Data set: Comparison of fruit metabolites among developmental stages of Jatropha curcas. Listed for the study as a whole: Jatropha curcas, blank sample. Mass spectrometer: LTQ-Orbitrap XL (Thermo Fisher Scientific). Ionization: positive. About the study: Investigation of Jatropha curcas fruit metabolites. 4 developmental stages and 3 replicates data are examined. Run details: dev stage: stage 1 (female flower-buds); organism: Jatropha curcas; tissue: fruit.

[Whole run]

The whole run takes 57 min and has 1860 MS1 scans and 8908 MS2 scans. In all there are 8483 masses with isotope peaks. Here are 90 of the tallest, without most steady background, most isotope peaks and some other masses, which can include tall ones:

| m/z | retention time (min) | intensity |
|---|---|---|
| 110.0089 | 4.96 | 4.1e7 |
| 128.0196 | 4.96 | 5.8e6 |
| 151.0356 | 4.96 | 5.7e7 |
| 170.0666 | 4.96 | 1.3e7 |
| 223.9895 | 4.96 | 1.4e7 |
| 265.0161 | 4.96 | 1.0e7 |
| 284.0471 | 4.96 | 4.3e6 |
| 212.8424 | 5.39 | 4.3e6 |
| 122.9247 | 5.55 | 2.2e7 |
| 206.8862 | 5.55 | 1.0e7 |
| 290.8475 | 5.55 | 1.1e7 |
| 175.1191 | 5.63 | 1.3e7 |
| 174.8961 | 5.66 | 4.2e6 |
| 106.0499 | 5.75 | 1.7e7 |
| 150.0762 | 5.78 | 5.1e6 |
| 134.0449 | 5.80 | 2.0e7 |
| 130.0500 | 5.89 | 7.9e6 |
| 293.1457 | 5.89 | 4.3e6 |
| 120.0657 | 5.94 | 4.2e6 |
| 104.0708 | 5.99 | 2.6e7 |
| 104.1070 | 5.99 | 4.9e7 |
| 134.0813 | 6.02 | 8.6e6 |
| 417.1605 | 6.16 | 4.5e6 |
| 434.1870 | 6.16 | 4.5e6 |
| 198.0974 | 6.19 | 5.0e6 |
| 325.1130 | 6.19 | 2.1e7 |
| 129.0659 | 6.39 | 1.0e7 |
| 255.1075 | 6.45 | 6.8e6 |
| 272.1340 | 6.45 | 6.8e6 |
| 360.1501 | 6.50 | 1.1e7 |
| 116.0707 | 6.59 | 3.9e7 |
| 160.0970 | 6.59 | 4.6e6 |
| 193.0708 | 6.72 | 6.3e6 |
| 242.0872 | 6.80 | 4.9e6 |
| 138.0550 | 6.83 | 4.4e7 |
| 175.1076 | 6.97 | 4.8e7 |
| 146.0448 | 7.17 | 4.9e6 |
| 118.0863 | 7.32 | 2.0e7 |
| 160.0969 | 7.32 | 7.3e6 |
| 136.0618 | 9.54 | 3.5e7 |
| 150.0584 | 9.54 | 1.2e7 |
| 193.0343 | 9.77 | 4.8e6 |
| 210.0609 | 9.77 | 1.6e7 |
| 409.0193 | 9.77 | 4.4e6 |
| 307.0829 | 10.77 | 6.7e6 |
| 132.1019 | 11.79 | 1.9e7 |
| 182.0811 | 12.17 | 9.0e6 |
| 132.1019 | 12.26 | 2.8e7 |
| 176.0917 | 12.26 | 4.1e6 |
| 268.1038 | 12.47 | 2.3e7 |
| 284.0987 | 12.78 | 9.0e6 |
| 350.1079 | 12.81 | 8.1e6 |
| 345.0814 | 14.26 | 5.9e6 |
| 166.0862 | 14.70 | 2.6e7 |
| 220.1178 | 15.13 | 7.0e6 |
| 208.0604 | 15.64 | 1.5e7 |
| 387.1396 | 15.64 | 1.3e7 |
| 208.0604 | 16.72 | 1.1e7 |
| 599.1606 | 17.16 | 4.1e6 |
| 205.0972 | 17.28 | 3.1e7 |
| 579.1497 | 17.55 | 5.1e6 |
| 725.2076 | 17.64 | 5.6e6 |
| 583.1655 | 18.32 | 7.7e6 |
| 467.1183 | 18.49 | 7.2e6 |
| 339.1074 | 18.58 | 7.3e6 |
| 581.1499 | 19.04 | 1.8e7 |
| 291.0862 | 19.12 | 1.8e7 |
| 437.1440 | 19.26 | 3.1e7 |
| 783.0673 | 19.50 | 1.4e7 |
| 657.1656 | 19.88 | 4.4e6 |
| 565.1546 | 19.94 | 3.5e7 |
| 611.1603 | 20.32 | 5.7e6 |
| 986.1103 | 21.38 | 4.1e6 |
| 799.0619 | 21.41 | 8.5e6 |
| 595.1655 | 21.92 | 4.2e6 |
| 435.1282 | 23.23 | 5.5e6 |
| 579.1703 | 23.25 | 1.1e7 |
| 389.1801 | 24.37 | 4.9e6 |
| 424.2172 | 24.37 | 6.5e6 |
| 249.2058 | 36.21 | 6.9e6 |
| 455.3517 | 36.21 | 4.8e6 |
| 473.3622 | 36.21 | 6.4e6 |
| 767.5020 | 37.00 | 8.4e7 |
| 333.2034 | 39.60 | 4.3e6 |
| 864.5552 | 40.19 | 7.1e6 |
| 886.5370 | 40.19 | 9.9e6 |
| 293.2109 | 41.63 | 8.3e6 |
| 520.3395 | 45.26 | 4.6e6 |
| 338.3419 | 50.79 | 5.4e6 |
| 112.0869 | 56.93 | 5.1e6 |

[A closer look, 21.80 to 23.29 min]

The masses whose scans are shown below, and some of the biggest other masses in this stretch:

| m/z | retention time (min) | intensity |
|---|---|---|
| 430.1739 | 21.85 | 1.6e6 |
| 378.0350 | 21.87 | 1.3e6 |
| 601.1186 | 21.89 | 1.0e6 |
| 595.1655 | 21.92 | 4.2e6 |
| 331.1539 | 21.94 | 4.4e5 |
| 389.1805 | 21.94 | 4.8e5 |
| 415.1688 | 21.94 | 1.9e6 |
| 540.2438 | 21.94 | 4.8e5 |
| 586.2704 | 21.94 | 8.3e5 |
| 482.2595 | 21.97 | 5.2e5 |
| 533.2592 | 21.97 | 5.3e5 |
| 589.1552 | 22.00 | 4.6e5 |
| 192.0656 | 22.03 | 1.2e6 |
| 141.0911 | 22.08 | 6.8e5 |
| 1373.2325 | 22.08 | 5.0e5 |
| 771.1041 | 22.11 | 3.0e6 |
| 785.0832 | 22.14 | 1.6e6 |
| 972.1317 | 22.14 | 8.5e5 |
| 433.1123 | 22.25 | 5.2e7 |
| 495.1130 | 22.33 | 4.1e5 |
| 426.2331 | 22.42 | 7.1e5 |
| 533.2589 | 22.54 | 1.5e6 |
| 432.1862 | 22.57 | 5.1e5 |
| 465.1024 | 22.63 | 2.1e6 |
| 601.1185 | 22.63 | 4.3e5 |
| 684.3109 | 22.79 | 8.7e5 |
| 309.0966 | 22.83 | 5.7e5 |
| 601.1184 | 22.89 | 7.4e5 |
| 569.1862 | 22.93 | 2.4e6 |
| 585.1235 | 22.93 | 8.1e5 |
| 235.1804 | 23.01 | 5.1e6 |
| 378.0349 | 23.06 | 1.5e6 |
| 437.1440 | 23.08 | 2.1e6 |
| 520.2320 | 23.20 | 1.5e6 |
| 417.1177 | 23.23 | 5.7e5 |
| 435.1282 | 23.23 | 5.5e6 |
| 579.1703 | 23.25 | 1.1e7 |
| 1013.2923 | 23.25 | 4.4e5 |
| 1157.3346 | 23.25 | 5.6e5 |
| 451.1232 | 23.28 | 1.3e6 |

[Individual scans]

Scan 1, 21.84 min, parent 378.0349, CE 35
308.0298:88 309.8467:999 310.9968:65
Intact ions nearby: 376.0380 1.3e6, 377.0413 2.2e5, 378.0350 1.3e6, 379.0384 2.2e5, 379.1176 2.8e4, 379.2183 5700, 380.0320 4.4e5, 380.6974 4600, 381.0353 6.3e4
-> Reads as inorganic or metal-containing ion. A better scan would help confirm this.

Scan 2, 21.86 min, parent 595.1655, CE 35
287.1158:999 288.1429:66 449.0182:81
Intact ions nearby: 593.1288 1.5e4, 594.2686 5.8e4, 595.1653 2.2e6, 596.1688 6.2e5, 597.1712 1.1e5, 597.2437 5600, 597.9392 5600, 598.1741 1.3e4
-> Best ion formula, uncertain: C27H31O15+. A better scan would help confirm this. Some main peaks are unassigned, so the spectrum may be mixed.

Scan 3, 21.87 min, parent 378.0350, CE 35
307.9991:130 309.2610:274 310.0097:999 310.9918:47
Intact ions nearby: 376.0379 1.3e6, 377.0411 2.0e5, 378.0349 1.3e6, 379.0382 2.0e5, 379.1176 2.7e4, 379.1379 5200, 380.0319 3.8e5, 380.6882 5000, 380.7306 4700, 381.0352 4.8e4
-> Reads as inorganic or metal-containing ion. A better scan would help confirm this.

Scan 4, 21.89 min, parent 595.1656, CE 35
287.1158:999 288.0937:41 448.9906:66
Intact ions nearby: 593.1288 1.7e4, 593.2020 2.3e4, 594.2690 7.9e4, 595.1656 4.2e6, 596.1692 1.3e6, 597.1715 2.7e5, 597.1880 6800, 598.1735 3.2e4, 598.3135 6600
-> Best ion formula, uncertain: C27H31O15+. A better scan would help confirm this. Some main peaks are unassigned, so the spectrum may be mixed.

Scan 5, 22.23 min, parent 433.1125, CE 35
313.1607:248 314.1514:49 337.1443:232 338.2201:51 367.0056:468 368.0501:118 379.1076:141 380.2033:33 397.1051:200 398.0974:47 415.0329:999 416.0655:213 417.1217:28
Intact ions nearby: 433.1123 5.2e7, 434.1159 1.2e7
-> Best ion formula, uncertain: C21H21O10+. A better scan would help confirm this. Some main peaks are unassigned, so the spectrum may be mixed.

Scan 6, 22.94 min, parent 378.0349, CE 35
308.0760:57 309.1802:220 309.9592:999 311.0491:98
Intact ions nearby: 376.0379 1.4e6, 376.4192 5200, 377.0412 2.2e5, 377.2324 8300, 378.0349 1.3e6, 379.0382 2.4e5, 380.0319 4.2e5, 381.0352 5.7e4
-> Reads as inorganic or metal-containing ion. A better scan would help confirm this.

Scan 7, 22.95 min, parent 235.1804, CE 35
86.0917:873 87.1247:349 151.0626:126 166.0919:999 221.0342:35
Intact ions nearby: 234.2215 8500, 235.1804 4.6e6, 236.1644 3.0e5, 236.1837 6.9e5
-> Best ion formula, uncertain: C14H23N2O+. Some main peaks are unassigned, so the spectrum may be mixed.

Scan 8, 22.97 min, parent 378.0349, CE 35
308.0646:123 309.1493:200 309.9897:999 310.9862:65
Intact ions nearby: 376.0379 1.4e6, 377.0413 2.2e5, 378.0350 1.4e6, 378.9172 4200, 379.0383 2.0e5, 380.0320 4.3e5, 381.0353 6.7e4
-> Reads as inorganic or metal-containing ion. A better scan would help confirm this.

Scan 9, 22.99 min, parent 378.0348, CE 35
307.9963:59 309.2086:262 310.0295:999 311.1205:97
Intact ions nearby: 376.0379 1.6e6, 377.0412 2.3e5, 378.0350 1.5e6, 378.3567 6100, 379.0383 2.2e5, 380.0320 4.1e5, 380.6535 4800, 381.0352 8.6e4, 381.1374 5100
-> Reads as inorganic or metal-containing ion. A better scan would help confirm this.

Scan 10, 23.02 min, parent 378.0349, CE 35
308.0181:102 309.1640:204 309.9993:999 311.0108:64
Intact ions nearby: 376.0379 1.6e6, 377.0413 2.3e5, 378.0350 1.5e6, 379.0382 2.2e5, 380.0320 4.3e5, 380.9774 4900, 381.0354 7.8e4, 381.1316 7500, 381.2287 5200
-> Reads as inorganic or metal-containing ion. A better scan would help confirm this.

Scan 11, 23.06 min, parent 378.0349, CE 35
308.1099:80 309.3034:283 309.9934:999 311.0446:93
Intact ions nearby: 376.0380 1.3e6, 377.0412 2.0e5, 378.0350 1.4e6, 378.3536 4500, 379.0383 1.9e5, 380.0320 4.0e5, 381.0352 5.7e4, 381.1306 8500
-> Reads as inorganic or metal-containing ion. A better scan would help confirm this.

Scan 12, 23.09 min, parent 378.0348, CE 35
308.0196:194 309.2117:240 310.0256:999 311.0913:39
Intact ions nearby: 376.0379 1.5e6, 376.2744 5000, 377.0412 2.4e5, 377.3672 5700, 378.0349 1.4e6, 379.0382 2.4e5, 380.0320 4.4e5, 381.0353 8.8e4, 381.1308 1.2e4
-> Reads as inorganic or metal-containing ion. A better scan would help confirm this.

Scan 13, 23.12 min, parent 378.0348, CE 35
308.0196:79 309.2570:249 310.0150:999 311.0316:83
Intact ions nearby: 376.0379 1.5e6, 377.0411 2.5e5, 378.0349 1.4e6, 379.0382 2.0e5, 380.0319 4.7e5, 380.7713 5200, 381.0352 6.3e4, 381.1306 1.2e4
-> Reads as inorganic or metal-containing ion. A better scan would help confirm this.

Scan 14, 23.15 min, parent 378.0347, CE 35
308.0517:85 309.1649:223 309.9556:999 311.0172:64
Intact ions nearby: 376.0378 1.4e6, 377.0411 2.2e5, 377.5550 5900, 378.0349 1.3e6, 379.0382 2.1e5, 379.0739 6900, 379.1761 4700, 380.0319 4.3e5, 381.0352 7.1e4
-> Reads as inorganic or metal-containing ion. A better scan would help confirm this.

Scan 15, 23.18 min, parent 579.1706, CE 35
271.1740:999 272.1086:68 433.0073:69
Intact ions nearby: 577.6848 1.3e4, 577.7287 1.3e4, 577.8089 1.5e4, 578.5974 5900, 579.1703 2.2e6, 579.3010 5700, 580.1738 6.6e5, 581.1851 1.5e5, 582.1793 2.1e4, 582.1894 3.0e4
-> Best ion formula, uncertain: C27H31O14+. A better scan would help confirm this. Some main peaks are unassigned, so the spectrum may be mixed.

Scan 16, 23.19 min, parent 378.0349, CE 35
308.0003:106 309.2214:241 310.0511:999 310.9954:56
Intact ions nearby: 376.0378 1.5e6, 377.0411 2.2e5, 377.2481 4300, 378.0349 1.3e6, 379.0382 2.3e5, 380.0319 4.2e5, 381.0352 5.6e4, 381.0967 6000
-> Reads as inorganic or metal-containing ion. A better scan would help confirm this.

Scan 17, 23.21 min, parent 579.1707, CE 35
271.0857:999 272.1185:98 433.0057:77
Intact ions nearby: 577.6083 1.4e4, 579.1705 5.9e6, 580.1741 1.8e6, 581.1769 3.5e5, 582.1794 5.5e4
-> Best ion formula, uncertain: C27H31O14+. A better scan would help confirm this. Some main peaks are unassigned, so the spectrum may be mixed.

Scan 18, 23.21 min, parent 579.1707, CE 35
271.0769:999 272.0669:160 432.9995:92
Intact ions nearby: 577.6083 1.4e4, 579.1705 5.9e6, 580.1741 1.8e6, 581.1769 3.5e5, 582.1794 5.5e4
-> Best ion formula, uncertain: C27H31O14+. A better scan would help confirm this.
Candidates, with the chance of each:
21% Rhoifolin, CC1OC(OC2C(Oc3cc(O)c4c(=O)cc(-c5ccc(O)cc5)oc4c3)OC(CO)C(O)C2O)C(O)C(O)C1O as [M+H]+
4% pelargonidin-3-O-rutinoside, CC1OC(OCC2OC(Oc3cc4c(O)cc(O)cc4[o+]c3-c3ccc(O)cc3)C(O)C(O)C2O)C(O)C(O)C1O as [M]+
75% something else
Fragment ions:
271.0769 C19H11O2+

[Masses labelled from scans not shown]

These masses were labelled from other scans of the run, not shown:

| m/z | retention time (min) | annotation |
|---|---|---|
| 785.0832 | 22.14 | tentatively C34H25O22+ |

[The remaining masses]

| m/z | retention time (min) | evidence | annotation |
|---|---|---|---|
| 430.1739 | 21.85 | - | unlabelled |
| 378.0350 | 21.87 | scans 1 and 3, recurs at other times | probably an inorganic or metal-containing ion (perhaps background, or a peak's tail) |
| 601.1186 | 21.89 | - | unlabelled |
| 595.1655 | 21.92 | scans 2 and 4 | tentatively C27H31O15+ (the spectrum may be mixed) |
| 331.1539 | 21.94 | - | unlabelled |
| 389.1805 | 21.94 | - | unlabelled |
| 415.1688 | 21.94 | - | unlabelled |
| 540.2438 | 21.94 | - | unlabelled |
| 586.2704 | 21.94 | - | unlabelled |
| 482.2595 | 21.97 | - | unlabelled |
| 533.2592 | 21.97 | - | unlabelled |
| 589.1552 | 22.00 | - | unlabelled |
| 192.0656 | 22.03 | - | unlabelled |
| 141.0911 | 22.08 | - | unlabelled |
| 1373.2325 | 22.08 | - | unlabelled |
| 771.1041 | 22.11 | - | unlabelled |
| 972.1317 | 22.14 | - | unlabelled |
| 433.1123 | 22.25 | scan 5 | tentatively C21H21O10+ (the spectrum may be mixed) |
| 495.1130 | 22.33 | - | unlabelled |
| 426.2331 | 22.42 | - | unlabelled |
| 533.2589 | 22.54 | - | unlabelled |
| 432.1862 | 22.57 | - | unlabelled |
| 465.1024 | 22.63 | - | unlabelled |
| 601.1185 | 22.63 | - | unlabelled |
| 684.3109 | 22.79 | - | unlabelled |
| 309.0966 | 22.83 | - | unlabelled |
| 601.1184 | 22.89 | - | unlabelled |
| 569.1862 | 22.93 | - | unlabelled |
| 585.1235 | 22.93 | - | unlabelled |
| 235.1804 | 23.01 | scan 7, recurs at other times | tentatively C14H23N2O+ (the spectrum may be mixed) (perhaps background, or a peak's tail) |
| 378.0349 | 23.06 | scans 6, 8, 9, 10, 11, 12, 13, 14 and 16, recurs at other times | probably an inorganic or metal-containing ion (perhaps background, or a peak's tail) |
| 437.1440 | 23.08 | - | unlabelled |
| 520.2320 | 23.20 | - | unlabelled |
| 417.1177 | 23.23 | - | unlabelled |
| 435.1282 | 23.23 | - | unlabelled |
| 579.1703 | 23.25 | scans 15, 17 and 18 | tentatively C27H31O14+ (the spectrum may be mixed) |
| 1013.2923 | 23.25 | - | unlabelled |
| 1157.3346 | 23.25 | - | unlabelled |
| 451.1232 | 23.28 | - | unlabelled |